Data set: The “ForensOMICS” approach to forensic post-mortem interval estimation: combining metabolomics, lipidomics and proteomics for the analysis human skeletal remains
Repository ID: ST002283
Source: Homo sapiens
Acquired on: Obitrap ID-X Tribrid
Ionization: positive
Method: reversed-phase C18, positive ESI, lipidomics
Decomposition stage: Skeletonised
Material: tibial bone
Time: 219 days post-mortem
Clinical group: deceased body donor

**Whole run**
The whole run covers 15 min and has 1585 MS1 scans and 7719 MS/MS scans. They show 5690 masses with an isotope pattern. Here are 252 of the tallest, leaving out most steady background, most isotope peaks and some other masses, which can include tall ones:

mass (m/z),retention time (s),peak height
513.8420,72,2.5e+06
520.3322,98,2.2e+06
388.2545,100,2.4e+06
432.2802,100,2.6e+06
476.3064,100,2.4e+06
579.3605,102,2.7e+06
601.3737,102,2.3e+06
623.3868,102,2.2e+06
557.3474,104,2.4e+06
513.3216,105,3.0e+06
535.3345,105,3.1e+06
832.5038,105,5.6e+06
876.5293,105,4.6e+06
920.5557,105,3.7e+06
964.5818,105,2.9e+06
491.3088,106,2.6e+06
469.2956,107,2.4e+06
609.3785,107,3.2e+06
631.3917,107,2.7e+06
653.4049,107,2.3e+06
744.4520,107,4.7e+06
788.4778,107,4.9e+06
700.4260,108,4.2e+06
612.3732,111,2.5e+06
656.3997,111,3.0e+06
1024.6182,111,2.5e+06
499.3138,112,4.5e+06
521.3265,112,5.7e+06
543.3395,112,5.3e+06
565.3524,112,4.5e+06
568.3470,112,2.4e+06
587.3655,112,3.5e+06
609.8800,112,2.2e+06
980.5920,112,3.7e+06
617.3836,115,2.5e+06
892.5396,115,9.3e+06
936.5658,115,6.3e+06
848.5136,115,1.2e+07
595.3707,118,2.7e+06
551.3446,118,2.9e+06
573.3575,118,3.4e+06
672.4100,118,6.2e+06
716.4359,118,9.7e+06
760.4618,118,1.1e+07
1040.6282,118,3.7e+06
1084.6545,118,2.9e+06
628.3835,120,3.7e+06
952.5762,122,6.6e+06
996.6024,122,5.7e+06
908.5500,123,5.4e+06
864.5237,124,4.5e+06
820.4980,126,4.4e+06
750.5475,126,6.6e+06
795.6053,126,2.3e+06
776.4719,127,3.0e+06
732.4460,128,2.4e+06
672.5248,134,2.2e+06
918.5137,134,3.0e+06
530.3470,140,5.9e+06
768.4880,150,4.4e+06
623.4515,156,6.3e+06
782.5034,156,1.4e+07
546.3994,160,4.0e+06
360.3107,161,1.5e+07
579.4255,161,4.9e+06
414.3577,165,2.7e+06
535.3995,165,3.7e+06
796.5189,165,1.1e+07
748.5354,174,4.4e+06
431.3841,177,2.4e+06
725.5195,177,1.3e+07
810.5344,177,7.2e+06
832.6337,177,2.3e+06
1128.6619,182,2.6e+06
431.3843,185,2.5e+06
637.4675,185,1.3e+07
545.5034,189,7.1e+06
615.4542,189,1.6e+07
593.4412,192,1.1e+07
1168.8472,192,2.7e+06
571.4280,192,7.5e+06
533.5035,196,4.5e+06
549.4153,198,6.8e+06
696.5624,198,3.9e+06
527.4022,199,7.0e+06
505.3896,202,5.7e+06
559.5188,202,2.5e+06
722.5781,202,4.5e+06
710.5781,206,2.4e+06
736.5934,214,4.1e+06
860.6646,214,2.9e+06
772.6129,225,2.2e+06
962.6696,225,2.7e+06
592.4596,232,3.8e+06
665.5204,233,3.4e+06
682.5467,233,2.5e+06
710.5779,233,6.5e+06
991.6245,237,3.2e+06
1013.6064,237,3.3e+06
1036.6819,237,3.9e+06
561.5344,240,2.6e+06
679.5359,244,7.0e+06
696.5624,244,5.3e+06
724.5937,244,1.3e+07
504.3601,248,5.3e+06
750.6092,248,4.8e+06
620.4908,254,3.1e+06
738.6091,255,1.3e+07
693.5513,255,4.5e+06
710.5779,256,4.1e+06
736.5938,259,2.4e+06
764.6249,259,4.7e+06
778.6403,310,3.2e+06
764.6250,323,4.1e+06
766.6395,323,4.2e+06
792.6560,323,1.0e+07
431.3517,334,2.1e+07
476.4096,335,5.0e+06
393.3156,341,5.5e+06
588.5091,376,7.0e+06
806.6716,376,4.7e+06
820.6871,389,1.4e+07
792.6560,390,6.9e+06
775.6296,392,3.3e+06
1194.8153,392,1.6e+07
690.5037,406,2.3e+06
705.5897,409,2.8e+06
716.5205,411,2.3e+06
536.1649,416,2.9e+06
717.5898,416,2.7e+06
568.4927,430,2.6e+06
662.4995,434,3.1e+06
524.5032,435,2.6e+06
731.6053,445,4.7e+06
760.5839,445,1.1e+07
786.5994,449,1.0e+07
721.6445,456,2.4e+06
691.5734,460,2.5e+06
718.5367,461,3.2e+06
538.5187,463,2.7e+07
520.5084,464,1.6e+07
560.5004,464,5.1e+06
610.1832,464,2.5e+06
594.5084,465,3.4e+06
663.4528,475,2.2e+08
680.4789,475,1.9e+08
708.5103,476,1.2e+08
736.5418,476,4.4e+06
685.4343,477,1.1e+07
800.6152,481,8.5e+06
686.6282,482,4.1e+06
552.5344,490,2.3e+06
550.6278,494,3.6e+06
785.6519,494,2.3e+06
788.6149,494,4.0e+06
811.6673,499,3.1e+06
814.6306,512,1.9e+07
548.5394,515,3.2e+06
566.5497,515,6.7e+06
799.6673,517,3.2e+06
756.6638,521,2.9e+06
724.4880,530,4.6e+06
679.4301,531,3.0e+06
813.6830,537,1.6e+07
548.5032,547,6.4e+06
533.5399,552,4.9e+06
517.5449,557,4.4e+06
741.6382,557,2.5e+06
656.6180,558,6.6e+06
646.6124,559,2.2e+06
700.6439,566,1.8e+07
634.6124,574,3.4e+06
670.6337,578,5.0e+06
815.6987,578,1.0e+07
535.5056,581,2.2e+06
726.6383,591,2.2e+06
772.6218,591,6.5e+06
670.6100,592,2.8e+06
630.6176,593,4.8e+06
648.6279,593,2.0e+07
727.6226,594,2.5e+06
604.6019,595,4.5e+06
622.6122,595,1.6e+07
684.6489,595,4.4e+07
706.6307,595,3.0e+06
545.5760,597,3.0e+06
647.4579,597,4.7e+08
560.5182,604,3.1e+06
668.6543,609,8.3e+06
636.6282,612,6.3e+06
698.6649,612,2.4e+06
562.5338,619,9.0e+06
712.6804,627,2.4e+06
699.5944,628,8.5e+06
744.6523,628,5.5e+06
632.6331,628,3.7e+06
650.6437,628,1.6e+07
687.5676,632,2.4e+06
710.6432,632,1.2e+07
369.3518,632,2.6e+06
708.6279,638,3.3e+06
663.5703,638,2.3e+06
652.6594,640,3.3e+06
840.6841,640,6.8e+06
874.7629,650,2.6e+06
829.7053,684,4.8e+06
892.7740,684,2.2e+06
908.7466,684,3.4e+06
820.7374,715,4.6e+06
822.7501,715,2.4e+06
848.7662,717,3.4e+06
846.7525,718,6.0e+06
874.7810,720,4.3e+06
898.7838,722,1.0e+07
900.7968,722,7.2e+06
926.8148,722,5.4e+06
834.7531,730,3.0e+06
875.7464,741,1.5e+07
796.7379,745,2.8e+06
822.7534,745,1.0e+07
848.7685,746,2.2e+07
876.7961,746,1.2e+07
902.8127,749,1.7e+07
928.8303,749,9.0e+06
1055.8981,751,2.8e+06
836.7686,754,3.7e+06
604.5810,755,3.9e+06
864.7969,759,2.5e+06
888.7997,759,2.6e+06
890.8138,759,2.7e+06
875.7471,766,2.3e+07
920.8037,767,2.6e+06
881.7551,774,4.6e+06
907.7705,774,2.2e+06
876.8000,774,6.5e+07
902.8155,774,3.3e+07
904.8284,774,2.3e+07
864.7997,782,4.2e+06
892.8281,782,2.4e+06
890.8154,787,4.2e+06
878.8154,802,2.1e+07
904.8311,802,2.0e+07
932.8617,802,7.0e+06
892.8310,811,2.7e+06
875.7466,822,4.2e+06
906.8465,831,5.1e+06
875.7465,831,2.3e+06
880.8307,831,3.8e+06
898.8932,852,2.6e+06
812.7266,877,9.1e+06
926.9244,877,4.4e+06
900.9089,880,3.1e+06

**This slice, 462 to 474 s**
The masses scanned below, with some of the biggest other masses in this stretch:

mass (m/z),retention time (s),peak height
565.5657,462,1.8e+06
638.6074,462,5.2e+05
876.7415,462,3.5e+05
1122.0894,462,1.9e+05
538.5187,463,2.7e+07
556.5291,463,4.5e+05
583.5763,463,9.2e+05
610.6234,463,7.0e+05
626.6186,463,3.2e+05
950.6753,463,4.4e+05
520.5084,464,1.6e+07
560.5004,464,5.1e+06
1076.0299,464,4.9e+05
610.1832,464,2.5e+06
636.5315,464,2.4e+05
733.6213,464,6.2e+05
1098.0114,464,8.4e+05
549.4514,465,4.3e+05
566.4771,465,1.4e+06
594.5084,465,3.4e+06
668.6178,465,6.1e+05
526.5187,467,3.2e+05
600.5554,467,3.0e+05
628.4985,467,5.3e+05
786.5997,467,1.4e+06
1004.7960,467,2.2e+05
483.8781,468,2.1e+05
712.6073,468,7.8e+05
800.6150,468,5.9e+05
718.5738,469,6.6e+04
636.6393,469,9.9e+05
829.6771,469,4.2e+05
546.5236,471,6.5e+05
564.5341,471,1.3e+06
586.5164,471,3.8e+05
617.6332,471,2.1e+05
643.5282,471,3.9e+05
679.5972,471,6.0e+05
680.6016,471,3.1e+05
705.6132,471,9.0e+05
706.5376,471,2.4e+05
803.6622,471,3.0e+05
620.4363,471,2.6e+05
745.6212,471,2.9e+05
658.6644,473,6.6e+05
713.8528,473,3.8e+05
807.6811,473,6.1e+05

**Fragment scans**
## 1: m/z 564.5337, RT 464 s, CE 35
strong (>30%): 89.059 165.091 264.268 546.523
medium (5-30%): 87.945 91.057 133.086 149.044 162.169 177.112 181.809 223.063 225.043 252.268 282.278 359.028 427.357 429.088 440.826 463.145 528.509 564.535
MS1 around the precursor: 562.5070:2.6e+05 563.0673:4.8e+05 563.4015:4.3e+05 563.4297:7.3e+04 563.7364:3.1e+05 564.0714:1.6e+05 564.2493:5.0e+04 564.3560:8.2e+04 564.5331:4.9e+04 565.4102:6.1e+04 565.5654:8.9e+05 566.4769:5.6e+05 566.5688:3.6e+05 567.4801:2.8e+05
C36H70NO3+; most likely C36H69NO3 as [M+H]+. No structure assigned.
Peak assignments: 564.535: C36H70NO3+ (precursor); 546.523: C36H68NO2+ (loss of H2O); 282.278: C18H36NO+; 264.268: C18H34N+; 252.268: C17H34N+; 165.091: C10H13O2+

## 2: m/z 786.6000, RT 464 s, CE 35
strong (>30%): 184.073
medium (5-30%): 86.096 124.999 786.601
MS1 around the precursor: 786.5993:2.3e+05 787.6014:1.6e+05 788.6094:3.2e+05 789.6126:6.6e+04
PC 36:2, C44H84NO8P, [M+H]+; phosphatidylcholine by its class-specific fragments. Sum composition; the individual chains are not resolved.
Peak assignments: 786.601: C44H85NO8P+ (precursor); 184.073: C5H15NO4P+; 124.999: C2H6O4P+; 86.096: C5H12N+

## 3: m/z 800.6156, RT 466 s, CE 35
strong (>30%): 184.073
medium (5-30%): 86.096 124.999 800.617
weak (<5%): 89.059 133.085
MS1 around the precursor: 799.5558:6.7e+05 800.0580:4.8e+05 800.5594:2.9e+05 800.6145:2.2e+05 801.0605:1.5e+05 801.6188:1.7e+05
C45H87NO8P+; most likely C45H86NO8P as [M+H]+. No structure assigned.
Peak assignments: 800.617: C45H87NO8P+ (precursor); 184.073: C5H15NO4P+; 124.999: C2H6O4P+; 86.096: C5H12N+

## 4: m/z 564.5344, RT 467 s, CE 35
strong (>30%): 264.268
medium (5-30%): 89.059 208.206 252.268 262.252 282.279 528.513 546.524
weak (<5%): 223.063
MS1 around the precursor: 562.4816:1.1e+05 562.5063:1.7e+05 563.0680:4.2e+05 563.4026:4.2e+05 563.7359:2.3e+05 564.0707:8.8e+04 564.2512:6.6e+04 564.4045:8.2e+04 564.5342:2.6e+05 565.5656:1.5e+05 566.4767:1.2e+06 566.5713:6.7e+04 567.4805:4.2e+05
The fragments point to ceramide: Cer 18:1;O2/18:1, C36H69NO3, [M+H]+. Double-bond positions are not determined.
Peak assignments: 546.524: C36H68NO2+ (loss of H2O); 528.513: C36H66NO+ (loss of 2 H2O); 282.279: C18H36NO+; 264.268: C18H34N+; 262.252: C18H32N+; 252.268: C17H34N+; 208.206: C14H26N+

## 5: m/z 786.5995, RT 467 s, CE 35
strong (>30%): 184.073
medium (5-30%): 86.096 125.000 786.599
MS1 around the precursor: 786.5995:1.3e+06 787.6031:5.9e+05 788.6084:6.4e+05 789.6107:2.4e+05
The ion is C44H85NO8P+.
Peak assignments: 786.599: C44H85NO8P+ (precursor); 184.073: C5H15NO4P+; 125.000: C2H6O4P+; 86.096: C5H12N+

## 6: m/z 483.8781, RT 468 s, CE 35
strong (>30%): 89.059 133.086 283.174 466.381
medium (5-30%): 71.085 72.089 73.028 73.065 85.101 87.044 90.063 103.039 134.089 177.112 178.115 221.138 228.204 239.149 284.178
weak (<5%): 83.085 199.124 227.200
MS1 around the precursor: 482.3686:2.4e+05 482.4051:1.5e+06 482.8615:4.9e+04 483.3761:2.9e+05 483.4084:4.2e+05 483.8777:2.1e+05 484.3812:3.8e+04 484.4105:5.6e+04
Fragments with one fitting formula: 103.039 C4H7O3+, 89.059 C4H9O2+, 87.044 C4H7O2+, 85.101 C6H13+, 73.065 C4H9O+, 73.028 C3H5O2+, 71.085 C5H11+. The spectrum may be mixed.

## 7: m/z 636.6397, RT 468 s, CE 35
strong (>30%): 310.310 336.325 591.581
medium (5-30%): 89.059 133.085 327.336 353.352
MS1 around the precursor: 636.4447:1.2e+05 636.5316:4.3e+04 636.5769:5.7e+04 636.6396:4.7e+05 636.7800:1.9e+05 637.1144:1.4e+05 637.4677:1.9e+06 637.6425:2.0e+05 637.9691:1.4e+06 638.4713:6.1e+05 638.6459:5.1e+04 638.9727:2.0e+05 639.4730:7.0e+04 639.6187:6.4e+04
Ion formula probably C40H82N3O2+. The spectrum may be mixed.
Peak assignments: 591.581: C38H75N2O2+ (loss of C2H7N); 353.352: C22H45N2O+; 336.325: C22H42NO+; 327.336: C20H43N2O+; 310.310: C20H40NO+
Structure candidates for C40H81N3O2 [M+H]+, most likely first: N-[2-[2-(octadecanoylamino)ethylamino]ethyl]octadecanamide, CCCCCCCCCCCCCCCCCC(=O)NCCNCCNC(=O)CCCCCCCCCCCCCCCCC: 26%; something else: 74%

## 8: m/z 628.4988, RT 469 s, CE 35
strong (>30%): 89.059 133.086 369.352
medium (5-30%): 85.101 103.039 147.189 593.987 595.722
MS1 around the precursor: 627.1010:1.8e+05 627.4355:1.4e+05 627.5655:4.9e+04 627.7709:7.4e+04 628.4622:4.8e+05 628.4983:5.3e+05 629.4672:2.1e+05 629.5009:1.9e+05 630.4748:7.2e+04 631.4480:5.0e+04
C32H70NO10+; most likely C32H66O10 as [M+NH4]+. No structure assigned.
Peak assignments: 103.039: C4H7O3+; 89.059: C4H9O2+; 85.101: C6H13+
Structure candidates for C32H66O10 [M+NH4]+, most likely first: CCCCCCCCCCCCCCOCCOCCOCCOCCOCCOCCOCCOCCOCCO: 43%; CCCCCCCCOCCOCCOCCOCCOCCOCCOCCOCCOCCOCCCCCC: 4%; CCCCCCCOCCOCCOCCOCCOCCOCCOCCOCCOCCOCCCCCCC: 4%; something else: 49%

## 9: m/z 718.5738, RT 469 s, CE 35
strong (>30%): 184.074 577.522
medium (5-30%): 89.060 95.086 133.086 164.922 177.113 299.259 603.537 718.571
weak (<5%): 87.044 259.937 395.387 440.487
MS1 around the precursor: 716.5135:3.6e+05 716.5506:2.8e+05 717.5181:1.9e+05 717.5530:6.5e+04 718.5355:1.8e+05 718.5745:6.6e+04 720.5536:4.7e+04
The ion is C40H81NO7P+. A better scan would help confirm this. The spectrum may be mixed.

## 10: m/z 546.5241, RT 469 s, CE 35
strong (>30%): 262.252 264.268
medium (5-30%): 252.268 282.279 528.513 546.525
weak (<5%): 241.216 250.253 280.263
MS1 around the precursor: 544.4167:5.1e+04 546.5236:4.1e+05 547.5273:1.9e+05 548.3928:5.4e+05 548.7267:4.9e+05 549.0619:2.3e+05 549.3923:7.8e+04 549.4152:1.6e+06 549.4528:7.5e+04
Appears at about the same time as scan 4, and together they fit one molecule, C36H69NO3, as [M+H]+ there and [M+H-H2O]+ here. The ion is then C36H68NO2+.
Peak assignments: 546.525: C36H68NO2+ (precursor); 528.513: C36H66NO+ (loss of H2O); 282.279: C18H36NO+; 280.263: C18H34NO+; 264.268: C18H34N+; 262.252: C18H32N+; 252.268: C17H34N+; 250.253: C17H32N+; 241.216: C15H29O2+

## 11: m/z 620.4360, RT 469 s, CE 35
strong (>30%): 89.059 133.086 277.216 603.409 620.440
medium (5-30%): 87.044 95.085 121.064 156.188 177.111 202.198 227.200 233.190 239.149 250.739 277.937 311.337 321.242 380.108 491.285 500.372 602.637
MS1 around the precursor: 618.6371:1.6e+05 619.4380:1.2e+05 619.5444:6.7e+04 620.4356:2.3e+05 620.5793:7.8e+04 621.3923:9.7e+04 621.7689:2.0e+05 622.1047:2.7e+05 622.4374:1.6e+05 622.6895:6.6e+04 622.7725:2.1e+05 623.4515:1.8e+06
Neutral losses: NH3 to 603.409. Tentative formulas, best first: C32H62NO10+ 0.88. The first would be C32H58O10 as [M+NH4]+. If C32H62NO10+: fragments: 603.409 C32H59O10+, 500.372 C31H50NO4+, 491.285 C24H43O10+, 321.242 C20H33O3+, 277.216 C18H29O2+, 239.149 C10H23O6+, 233.190 C16H25O+, 227.200 C14H27O2+, 177.111 C8H17O4+, 121.064 C8H9O+, 95.085 C7H11+, 89.059 C4H9O2+, 87.044 C4H7O2+.

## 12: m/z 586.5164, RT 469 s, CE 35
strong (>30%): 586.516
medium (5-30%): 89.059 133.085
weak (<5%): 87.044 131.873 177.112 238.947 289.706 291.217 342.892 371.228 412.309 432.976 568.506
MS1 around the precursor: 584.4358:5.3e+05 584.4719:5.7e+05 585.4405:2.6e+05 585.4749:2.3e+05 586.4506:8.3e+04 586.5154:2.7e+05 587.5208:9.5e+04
Comes out with scan 4, and the two masses fit one molecule, C36H69NO3, as [M+H]+ there and [M+Na]+ here. [M+Na]+ of Cer 36:2;O2, C36H69NO3. Another ion of the same compound would help confirm this.
Peak assignments: 586.516: C36H69NNaO3+ (precursor); 568.506: C36H67NNaO2+ (loss of H2O); 87.044: C4H7O2+

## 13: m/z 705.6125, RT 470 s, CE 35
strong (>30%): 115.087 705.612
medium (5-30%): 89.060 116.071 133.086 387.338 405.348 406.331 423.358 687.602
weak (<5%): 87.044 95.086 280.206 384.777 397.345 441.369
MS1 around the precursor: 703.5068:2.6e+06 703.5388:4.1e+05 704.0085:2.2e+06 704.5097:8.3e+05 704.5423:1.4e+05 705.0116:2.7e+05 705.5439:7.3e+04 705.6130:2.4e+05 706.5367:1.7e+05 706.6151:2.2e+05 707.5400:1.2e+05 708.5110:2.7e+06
C43H81N2O5+; most likely C43H80N2O5 as [M+H]+. No structure assigned.
Peak assignments: 705.612: C43H81N2O5+ (precursor); 687.602: C43H79N2O4+ (loss of H2O); 441.369: C25H49N2O4+; 406.331: C25H44NO3+; 116.071: C5H10NO2+; 115.087: C5H11N2O+; 95.086: C7H11+; 87.044: C4H7O2+
Structure candidates for C43H80N2O5 [M+H]+, most likely first: CCCCCCCCC=CCCCCCCCC(=O)OC(CCCCCCCC=CCCCCCCCC)CC(=O)NC(CCCN)C(=O)O (in silico): 19%; CCCCCCCCC=CCCCCCCCC(=O)OC(C=CCCCCCCCC)CCCCCCCCC(=O)NC(CCCN)C(=O)O: 6%; something else: 75%

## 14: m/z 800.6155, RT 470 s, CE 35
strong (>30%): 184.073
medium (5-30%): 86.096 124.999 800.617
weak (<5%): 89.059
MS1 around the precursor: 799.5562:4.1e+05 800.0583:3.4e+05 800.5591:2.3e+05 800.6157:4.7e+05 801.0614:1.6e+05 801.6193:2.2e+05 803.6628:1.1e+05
C45H87NO8P+; most likely C45H86NO8P as [M+H]+. No structure assigned.
Peak assignments: 800.617: C45H87NO8P+ (precursor); 184.073: C5H15NO4P+; 124.999: C2H6O4P+; 86.096: C5H12N+

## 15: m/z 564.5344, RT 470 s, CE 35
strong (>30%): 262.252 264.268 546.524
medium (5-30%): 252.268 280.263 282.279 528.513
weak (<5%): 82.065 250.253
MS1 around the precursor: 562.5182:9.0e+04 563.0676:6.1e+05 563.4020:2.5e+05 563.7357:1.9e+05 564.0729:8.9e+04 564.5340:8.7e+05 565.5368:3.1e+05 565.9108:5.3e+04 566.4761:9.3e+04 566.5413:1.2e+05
Level 3: Cer 36:2;O2 | C36H69NO3 | [M+H]+.
Peak assignments: 546.524: C36H68NO2+ (loss of H2O); 528.513: C36H66NO+ (loss of 2 H2O); 282.279: C18H36NO+; 280.263: C18H34NO+; 264.268: C18H34N+; 262.252: C18H32N+; 252.268: C17H34N+; 250.253: C17H32N+; 82.065: C5H8N+

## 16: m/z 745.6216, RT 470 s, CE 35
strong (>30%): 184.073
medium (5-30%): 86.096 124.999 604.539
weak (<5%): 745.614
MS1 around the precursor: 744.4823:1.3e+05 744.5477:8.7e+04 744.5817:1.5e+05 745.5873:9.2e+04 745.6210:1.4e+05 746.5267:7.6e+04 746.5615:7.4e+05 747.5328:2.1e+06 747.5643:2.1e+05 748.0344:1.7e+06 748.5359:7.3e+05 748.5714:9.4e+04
sphingomyelin; SM 37:1;O2; C42H85N2O6P; [M+H]+.
Peak assignments: 745.614: C42H86N2O6P+ (precursor); 604.539: C35H75NO4P+ (loss of C7H11NO2); 184.073: C5H15NO4P+; 124.999: C2H6O4P+; 86.096: C5H12N+

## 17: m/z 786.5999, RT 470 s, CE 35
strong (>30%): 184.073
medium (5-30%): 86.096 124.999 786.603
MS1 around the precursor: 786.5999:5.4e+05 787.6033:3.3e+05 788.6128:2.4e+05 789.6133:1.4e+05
Fragments are those of a phosphatidylcholine. Mass fits PC 36:2, C44H84NO8P, as [M+H]+.
Peak assignments: 786.603: C44H85NO8P+ (precursor); 184.073: C5H15NO4P+; 124.999: C2H6O4P+; 86.096: C5H12N+

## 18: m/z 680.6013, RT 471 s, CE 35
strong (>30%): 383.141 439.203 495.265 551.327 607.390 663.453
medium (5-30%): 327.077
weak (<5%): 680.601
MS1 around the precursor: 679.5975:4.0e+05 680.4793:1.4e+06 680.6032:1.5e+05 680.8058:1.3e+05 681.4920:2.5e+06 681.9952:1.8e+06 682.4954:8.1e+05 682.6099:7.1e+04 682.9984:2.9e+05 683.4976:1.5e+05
Ion formula probably C41H79N2O5+. The selected precursor is its M+1 isotope peak. The spectrum may be mixed.

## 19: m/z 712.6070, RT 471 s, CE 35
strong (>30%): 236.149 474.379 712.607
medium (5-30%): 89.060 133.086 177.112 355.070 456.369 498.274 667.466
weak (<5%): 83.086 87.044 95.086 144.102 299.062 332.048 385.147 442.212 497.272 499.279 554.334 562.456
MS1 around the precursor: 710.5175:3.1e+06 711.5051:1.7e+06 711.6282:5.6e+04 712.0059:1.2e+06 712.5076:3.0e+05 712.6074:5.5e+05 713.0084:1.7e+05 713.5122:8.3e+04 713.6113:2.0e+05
C42H82NO7+; most likely C42H81NO7 as [M+H]+. No structure assigned. Likely class: Glycerolipids.
Peak assignments: 712.607: C42H82NO7+ (precursor); 474.379: C26H52NO6+; 236.149: C10H22NO5+; 144.102: C7H14NO2+; 95.086: C7H11+; 87.044: C4H7O2+; 83.086: C6H11+

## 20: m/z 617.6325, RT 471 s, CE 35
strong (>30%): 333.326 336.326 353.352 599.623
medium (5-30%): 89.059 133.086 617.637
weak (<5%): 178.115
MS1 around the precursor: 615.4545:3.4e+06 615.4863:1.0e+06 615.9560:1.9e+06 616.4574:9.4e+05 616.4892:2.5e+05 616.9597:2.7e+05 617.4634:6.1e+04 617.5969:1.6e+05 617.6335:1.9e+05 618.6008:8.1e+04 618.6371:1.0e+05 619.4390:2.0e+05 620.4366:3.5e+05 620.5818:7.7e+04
Neutral losses: H2O to 599.623. Fragments with one fitting formula: 89.059 C4H9O2+. The spectrum may be mixed.

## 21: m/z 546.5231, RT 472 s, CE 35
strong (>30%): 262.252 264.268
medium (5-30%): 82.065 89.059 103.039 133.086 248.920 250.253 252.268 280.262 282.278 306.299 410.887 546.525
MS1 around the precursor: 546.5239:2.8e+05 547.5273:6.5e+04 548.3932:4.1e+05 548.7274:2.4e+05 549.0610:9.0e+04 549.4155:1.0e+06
Comes out with scan 4, and together they fit one molecule, C36H69NO3, as [M+H]+ there and [M+H-H2O]+ here. The ion is then C36H68NO2+.
Peak assignments: 546.525: C36H68NO2+ (precursor); 282.278: C18H36NO+; 280.262: C18H34NO+; 264.268: C18H34N+; 262.252: C18H32N+; 252.268: C17H34N+; 250.253: C17H32N+; 82.065: C5H8N+

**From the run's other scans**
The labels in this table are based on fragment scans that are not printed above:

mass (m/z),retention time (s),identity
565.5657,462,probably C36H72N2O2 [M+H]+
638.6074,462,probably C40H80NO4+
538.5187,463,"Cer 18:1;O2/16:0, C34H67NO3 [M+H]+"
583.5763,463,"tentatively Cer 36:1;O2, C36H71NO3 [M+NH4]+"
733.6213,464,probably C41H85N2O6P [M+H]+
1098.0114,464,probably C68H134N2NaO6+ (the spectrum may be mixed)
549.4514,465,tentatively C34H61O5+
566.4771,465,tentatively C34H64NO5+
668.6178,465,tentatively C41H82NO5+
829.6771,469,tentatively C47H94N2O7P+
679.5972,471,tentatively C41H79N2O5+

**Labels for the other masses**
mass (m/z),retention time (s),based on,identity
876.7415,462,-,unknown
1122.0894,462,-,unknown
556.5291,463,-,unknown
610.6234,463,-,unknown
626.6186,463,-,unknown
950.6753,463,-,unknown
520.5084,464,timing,probably [M+H-H2O]+ of the molecule that gives 538.5187 (Cer 18:1;O2/16:0)
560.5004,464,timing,probably [M+Na]+ of the molecule that gives 538.5187 (Cer 18:1;O2/16:0)
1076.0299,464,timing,probably [2M+H]+ of the molecule that gives 538.5187 (Cer 18:1;O2/16:0)
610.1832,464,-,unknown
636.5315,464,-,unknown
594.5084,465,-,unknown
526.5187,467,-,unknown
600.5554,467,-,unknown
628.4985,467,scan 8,probably C32H66O10 [M+NH4]+
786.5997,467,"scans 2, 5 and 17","PC 36:2, C44H84NO8P [M+H]+"
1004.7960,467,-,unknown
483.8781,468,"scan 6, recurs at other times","unknown (perhaps background, or a peak's tail)"
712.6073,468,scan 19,probably C42H81NO7 [M+H]+
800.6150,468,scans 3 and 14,probably C45H86NO8P [M+H]+
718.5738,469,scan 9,probably C40H81NO7P+ (the spectrum may be mixed)
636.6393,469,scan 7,tentatively C40H82N3O2+ (the spectrum may be mixed)
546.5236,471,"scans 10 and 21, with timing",probably [M+H-H2O]+ of the molecule that gives 564.5341 (Cer 18:1;O2/18:1)
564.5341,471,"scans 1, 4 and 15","Cer 18:1;O2/18:1, C36H69NO3 [M+H]+"
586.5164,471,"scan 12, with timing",probably [M+Na]+ of the molecule that gives 564.5341 (Cer 18:1;O2/18:1)
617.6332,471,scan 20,unknown
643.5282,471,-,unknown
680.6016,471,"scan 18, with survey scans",probably an isotope peak of 679.5972
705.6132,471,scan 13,probably C43H80N2O5 [M+H]+
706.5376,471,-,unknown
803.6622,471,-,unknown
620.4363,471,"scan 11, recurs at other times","unknown (perhaps background, or a peak's tail)"
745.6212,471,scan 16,"SM 37:1;O2, C42H85N2O6P [M+H]+"
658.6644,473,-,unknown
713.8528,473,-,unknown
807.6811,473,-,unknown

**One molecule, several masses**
- At 463 s, 4 masses probably come from one molecule, Cer 18:1;O2/16:0 (C34H67NO3): 538.5187 [M+H]+, 560.5004 [M+Na]+, 520.5084 [M+H-H2O]+ and 1076.0299 [2M+H]+.
- At 471 s, 3 masses probably come from one molecule, Cer 18:1;O2/18:1 (C36H69NO3): 564.5341 [M+H]+, 586.5164 [M+Na]+ and 546.5236 [M+H-H2O]+.